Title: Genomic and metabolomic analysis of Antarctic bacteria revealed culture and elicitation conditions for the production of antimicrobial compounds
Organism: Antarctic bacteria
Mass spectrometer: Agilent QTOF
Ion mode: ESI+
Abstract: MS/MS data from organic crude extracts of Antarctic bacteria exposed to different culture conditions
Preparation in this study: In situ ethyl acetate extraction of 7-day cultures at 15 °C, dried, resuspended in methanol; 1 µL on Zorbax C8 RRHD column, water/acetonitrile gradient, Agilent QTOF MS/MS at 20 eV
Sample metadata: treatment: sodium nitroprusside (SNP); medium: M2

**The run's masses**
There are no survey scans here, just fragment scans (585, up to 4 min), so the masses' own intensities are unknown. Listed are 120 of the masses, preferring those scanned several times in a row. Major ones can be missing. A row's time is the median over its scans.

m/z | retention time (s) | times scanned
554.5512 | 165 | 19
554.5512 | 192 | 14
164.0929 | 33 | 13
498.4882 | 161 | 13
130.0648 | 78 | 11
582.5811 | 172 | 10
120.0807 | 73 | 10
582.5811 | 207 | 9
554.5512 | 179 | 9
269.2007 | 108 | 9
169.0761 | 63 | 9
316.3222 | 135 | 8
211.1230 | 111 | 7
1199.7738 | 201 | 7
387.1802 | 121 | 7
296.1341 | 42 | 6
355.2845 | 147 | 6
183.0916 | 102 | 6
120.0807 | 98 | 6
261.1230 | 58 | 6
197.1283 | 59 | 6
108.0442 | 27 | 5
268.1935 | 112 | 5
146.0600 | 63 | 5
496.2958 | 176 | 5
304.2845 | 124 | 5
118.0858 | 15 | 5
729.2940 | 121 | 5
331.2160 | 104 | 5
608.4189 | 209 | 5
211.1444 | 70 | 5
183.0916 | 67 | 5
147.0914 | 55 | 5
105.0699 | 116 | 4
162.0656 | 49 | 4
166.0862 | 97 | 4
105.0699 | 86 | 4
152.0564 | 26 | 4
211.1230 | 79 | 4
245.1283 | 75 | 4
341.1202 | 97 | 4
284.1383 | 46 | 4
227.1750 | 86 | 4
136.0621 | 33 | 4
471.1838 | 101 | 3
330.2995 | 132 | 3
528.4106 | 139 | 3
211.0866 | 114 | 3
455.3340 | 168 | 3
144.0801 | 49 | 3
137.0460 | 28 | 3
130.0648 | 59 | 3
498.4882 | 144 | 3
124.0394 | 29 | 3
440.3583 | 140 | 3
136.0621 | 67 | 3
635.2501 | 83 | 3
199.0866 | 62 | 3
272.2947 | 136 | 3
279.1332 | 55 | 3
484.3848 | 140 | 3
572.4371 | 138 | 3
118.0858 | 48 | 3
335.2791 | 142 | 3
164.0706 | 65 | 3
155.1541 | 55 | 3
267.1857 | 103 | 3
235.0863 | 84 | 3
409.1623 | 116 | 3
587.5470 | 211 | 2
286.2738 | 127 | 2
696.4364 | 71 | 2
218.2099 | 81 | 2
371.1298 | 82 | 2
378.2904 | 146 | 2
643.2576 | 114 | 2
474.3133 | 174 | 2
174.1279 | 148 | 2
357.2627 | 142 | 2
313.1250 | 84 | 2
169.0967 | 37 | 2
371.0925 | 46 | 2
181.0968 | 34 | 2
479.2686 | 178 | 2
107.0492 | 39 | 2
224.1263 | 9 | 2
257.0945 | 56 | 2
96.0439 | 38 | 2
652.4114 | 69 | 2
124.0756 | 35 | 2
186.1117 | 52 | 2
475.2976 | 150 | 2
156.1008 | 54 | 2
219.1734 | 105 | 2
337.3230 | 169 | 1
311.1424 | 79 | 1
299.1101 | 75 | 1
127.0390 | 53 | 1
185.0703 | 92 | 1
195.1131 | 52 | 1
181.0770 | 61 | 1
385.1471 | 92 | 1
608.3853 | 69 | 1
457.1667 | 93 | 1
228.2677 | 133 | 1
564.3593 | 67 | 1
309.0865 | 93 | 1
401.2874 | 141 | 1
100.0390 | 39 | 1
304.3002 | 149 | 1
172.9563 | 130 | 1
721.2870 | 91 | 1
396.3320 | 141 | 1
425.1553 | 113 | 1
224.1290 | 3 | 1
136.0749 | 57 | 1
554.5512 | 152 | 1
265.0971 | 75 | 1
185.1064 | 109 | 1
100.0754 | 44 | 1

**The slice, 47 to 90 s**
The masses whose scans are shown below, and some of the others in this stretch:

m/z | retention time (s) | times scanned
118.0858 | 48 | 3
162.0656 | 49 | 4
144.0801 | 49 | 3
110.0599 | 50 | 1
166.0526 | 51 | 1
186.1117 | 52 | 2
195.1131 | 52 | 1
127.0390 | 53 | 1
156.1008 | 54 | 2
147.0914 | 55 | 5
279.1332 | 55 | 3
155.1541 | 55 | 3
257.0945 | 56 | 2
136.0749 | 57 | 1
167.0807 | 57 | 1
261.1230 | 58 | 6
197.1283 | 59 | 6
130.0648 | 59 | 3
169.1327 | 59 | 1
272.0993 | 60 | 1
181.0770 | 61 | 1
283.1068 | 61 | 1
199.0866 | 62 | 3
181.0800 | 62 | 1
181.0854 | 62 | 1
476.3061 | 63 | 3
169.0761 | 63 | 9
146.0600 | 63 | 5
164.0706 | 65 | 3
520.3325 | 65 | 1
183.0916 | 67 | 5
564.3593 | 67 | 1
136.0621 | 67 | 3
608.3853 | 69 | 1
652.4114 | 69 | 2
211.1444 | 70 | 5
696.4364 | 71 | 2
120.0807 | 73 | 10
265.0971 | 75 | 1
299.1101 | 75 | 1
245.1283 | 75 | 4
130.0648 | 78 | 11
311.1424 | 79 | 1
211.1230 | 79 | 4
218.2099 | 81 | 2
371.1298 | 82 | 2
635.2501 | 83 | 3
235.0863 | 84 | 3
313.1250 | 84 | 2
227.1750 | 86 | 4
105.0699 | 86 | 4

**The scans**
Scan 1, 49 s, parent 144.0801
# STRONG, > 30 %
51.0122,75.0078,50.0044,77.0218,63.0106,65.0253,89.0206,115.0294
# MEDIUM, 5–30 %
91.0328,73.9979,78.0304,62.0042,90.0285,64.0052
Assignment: Ion formula C10H10N+; adduct and structure open. A better scan would help confirm this. Some main peaks are unassigned, so the spectrum may be mixed.

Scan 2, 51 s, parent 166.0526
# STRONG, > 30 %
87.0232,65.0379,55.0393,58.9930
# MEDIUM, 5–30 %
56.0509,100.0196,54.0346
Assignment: Likely formula C5H11NO3S ([M+H]+, ion C5H12NO3S+).

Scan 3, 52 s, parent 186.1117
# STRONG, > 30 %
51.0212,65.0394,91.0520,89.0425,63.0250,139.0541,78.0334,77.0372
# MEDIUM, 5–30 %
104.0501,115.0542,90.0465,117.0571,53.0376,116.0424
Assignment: Likely formula C9H15NO3 ([M+H]+, ion C9H16NO3+).
Assigned peaks:
  115.0542: C9H7+
  104.0501: C7H6N+
  78.0334: C5H4N+
  77.0372: C6H5+
  65.0394: C5H5+
  53.0376: C4H5+
  51.0212: C4H3+

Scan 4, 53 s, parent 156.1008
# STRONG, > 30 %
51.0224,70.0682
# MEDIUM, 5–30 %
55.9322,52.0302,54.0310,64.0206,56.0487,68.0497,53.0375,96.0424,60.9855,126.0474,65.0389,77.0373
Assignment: Ion formula C8H14NO2+; adduct and structure open.
Assigned peaks:
  77.0373: C6H5+
  68.0497: C4H6N+ (loss of C4H8O2)
  65.0389: C5H5+ (loss of C3H9NO2)
  56.0487: C3H6N+
  53.0375: C4H5+
  51.0224: C4H3+

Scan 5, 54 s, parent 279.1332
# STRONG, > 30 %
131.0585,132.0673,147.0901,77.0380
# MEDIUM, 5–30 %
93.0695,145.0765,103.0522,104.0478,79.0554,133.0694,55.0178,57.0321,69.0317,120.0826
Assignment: [M+H]+ of C14H18N2O4, probably alpha-ribazole, Cc1cc2ncn(C3OC(CO)C(O)C3O)c2cc1C. Likely class: Nucleoside and nucleotide analogues.
Chance of each structure for C14H18N2O4 [M+H]+:
  alpha-ribazole, Cc1cc2ncn(C3OC(CO)C(O)C3O)c2cc1C, p=76%
  2-(5,6-dimethylbenzimidazol-1-yl)oxane-3,4,5-triol, Cc1cc2ncn(C3OCC(O)C(O)C3O)c2cc1C, p=4%
  none of these, p=20%
Assigned peaks:
  147.0901: C9H11N2+ from *n1cnc2cc(C)c(C)cc21
  145.0765: C9H9N2+ from *n1cnc2cc(C)c(C)cc21
  131.0585: C8H7N2+
  104.0478: C7H6N+
  93.0695: C7H9+
  79.0554: C6H7+
  77.0380: C6H5+ phenyl
  69.0317: C4H5O+
  57.0321: C3H5O+
  55.0178: C3H3O+

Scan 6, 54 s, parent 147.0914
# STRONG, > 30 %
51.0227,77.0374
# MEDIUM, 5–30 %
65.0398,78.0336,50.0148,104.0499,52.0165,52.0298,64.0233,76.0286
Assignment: Ion formula C9H11N2+; adduct and structure open.
Assigned peaks:
  104.0499: C7H6N+ (loss of C2H5N)
  78.0336: C5H4N+ (loss of C4H7N)
  77.0374: C6H5+ (loss of C3H6N2)
  65.0398: C5H5+ (loss of C4H6N2)
  52.0165: C3H2N+ (loss of C6H9N)
  51.0227: C4H3+ (loss of C5H8N2)

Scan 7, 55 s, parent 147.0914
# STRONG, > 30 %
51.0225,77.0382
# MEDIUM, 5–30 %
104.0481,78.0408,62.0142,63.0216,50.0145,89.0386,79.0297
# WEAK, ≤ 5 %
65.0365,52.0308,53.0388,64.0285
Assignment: Ion formula C9H11N2+; adduct and structure open.
Assigned peaks:
  104.0481: C7H6N+ (loss of C2H5N)
  89.0386: C7H5+ (loss of C2H6N2)
  79.0297: C4H3N2+ (loss of C5H8)
  77.0382: C6H5+ (loss of C3H6N2)
  63.0216: C5H3+ (loss of C4H8N2)
  53.0388: C4H5+ (loss of C5H6N2)
  51.0225: C4H3+ (loss of C5H8N2)

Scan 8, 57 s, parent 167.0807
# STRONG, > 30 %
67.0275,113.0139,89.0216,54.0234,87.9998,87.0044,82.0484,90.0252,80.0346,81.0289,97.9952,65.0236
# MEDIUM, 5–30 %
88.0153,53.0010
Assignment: Best ion formula, uncertain: C8H11N2O2+. Some main peaks are unassigned, so the spectrum may be mixed.

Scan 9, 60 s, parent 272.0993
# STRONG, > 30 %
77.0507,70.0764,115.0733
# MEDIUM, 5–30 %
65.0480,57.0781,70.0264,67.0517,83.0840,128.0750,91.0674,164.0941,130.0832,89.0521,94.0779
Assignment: Fragments with one fitting formula: 83.0840 C6H11+. Candidate ion formulas, none certain: C12H13F3N3O+ 0.13. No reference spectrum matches.

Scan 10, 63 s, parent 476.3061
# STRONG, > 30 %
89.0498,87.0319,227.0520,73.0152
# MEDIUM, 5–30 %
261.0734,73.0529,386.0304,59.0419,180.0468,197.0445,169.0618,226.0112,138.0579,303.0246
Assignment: Best ion formula, uncertain: C20H46NO11+. A better scan would help confirm this.

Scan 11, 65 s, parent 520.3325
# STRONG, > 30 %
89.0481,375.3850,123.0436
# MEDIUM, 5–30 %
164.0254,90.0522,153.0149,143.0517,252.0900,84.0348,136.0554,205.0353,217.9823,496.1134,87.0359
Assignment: Best ion formula, uncertain: C22H50NO12+. A better scan would help confirm this.

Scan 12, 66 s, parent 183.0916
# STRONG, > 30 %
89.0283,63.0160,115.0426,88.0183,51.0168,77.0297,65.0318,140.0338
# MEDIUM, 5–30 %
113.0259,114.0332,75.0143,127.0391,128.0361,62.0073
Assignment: Best ion formula, uncertain: C12H11N2+. A better scan would help confirm this. Some main peaks are unassigned, so the spectrum may be mixed.

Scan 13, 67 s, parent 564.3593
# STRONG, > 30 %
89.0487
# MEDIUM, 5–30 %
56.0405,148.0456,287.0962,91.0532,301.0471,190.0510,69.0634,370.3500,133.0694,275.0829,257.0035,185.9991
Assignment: Ion formula C24H54NO13+; adduct and structure open. A better scan would help confirm this. Some main peaks are unassigned, so the spectrum may be mixed.

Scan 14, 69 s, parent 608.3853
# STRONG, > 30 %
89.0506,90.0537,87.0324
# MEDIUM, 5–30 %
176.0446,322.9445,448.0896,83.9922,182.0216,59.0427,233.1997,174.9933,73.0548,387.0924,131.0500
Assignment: Best ion formula, uncertain: C26H58NO14+. A better scan would help confirm this. Some main peaks are unassigned, so the spectrum may be mixed.

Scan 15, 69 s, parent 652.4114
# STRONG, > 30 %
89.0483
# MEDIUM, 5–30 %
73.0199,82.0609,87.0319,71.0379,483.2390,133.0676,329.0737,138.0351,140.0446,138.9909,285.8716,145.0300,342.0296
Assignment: Best ion formula, uncertain: C28H62NO15+. A better scan would help confirm this.

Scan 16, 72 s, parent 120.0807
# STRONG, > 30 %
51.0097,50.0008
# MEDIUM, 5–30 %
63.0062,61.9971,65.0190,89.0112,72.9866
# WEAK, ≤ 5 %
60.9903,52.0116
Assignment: Ion formula C8H10N+; adduct and structure open.
Assigned peaks:
  50.0008: C3N+ (loss of C5H10)

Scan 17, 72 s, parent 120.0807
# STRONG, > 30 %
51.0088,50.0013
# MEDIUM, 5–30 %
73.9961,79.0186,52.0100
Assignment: Ion formula C8H10N+; adduct and structure open.
Assigned peaks:
  50.0013: C3N+ (loss of C5H10)

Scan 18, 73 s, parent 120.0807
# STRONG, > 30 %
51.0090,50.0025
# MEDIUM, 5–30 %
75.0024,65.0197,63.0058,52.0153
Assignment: Ion formula C8H10N+; adduct and structure open.
Assigned peaks:
  50.0025: C3N+ (loss of C5H10)

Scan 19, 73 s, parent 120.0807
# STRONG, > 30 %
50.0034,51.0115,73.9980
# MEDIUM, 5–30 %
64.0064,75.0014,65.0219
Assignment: Ion formula C8H10N+; adduct and structure open.
Assigned peaks:
  50.0034: C3N+ (loss of C5H10)

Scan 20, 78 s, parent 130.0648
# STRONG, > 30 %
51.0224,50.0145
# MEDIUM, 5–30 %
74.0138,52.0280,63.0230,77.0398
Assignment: Level 2: Quinoline | C9H7N | [M+H]+ | c1ccc2ncccc2c1. Belongs to Organoheterocyclic compounds > Quinolines and derivatives.
Assigned peaks:
  77.0398: C6H5+ phenyl
  63.0230: C5H3+ (loss of C4H5N)
  51.0224: C4H3+ (loss of C5H5N)

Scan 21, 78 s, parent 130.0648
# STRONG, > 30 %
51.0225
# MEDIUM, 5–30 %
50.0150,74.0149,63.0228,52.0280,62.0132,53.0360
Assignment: Level 2: Quinoline | C9H7N | [M+H]+ | c1ccc2ncccc2c1. Belongs to Organoheterocyclic compounds / Quinolines and derivatives.
Assigned peaks:
  63.0228: C5H3+ (loss of C4H5N)
  51.0225: C4H3+ (loss of C5H5N)

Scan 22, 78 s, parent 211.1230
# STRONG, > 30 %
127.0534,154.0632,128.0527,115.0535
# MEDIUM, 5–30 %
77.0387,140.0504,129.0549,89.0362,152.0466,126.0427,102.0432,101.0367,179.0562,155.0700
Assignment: Likely formula C14H14N2 ([M+H]+, ion C14H15N2+).
Chance of each structure for C14H14N2 [M+H]+:
  1-propyl-9H-pyrido[3,4-b]indole, CCCc1nccc2c1[nH]c1ccccc12, p=41%
  none of these, p=59%
Assigned peaks:
  154.0632: C11H8N+ (loss of C3H7N)
  140.0504: C10H6N+ (loss of C4H9N)
  127.0534: C10H7+ (loss of C4H8N2)
  115.0535: C9H7+ (loss of C5H8N2)
  101.0367: C8H5+
  77.0387: C6H5+

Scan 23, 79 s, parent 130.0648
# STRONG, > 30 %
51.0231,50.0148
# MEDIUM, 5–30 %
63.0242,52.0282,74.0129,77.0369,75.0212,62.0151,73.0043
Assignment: Quinoline, C9H7N, [M+H]+, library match (level 2). SMILES c1ccc2ncccc2c1. (Organoheterocyclic compounds > Quinolines and derivatives).
Assigned peaks:
  77.0369: C6H5+ phenyl
  63.0242: C5H3+ (loss of C4H5N)
  51.0231: C4H3+ (loss of C5H5N)

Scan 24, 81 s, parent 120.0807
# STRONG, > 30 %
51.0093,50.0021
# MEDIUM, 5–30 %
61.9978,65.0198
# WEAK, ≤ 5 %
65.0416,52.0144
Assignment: Ion formula C8H10N+; adduct and structure open.
Assigned peaks:
  50.0021: C3N+ (loss of C5H10)

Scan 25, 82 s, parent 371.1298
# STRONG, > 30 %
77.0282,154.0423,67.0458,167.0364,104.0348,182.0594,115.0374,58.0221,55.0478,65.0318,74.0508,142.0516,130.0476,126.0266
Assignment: Best ion formula, uncertain: C16H20N4NaO5+. Another ion of the same compound would help confirm this.
Assigned peaks:
  182.0594: C12H8NO+
  130.0476: C3H9NNaO3+
  104.0348: C3H6NO3+

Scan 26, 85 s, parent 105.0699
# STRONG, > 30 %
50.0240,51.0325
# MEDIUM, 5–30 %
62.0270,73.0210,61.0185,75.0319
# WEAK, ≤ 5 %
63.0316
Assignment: Best ion formula, uncertain: C8H9+. Some main peaks are unassigned, so the spectrum may be mixed.

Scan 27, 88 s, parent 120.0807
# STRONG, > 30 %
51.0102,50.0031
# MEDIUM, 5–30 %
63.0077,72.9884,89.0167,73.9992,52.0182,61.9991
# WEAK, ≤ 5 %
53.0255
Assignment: Ion formula C8H10N+; adduct and structure open.
Assigned peaks:
  52.0182: C3H2N+ (loss of C5H8)
  50.0031: C3N+ (loss of C5H10)

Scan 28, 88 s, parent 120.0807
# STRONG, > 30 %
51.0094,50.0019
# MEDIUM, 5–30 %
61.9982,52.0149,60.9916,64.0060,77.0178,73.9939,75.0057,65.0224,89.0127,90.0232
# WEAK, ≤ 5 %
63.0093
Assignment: Ion formula C8H10N+; adduct and structure open.
Assigned peaks:
  50.0019: C3N+ (loss of C5H10)

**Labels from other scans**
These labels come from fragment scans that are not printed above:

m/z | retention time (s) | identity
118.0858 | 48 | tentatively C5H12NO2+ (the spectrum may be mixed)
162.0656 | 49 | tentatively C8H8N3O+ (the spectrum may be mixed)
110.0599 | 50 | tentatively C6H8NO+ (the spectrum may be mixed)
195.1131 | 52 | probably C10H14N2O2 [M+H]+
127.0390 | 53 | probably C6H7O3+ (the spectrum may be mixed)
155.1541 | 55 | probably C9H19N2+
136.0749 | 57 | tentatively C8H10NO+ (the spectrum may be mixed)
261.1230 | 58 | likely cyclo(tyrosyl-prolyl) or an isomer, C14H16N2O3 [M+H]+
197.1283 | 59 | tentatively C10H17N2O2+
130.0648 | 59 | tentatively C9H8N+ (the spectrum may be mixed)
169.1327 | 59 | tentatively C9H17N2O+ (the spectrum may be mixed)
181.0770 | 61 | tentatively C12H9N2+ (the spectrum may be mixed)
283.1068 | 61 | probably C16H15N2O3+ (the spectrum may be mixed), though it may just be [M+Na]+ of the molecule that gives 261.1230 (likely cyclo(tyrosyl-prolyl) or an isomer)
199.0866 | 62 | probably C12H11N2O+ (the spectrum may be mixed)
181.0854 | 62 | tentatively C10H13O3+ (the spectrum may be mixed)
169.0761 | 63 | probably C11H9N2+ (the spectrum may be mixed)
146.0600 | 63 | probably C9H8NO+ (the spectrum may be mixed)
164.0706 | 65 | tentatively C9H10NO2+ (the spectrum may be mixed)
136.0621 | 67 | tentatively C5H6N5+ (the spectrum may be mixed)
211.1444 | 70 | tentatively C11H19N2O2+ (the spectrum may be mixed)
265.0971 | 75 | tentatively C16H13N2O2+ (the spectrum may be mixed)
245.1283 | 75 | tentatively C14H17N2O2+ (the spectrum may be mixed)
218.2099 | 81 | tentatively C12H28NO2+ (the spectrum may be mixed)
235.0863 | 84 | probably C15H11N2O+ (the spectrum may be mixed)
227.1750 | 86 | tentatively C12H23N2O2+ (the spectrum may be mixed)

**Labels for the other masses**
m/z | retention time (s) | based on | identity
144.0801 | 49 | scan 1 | probably C10H10N+ (the spectrum may be mixed)
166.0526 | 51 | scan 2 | probably C5H11NO3S [M+H]+
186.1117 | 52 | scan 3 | probably C9H15NO3 [M+H]+
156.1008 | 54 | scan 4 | C8H14NO2+
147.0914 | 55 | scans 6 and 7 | C9H11N2+
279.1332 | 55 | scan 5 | likely alpha-ribazole, C14H18N2O4 [M+H]+
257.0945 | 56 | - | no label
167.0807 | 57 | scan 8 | tentatively C8H11N2O2+ (the spectrum may be mixed)
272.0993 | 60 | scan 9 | no label
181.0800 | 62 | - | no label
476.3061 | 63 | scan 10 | tentatively C20H46NO11+
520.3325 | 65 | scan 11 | tentatively C22H50NO12+, in a PEG-type series, so probably a contaminant
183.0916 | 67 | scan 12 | tentatively C12H11N2+ (the spectrum may be mixed)
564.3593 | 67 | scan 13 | probably C24H54NO13+ (the spectrum may be mixed), in a PEG-type series, so probably a contaminant
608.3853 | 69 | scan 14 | tentatively C26H58NO14+ (the spectrum may be mixed), in a PEG-type series, so probably a contaminant
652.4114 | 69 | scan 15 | tentatively C28H62NO15+, in a PEG-type series, so probably a contaminant
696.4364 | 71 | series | probably a PEG-type polymer or detergent, in a series 44.026 Da apart in neutral mass
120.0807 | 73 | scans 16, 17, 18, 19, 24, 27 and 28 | C8H10N+
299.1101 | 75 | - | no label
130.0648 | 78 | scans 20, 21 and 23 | putatively Quinoline, C9H7N [M+H]+
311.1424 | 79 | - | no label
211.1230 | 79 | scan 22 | probably C14H14N2 [M+H]+
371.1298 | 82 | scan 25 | tentatively C16H20N4NaO5+
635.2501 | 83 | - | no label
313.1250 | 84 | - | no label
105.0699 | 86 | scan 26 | tentatively C8H9+ (the spectrum may be mixed)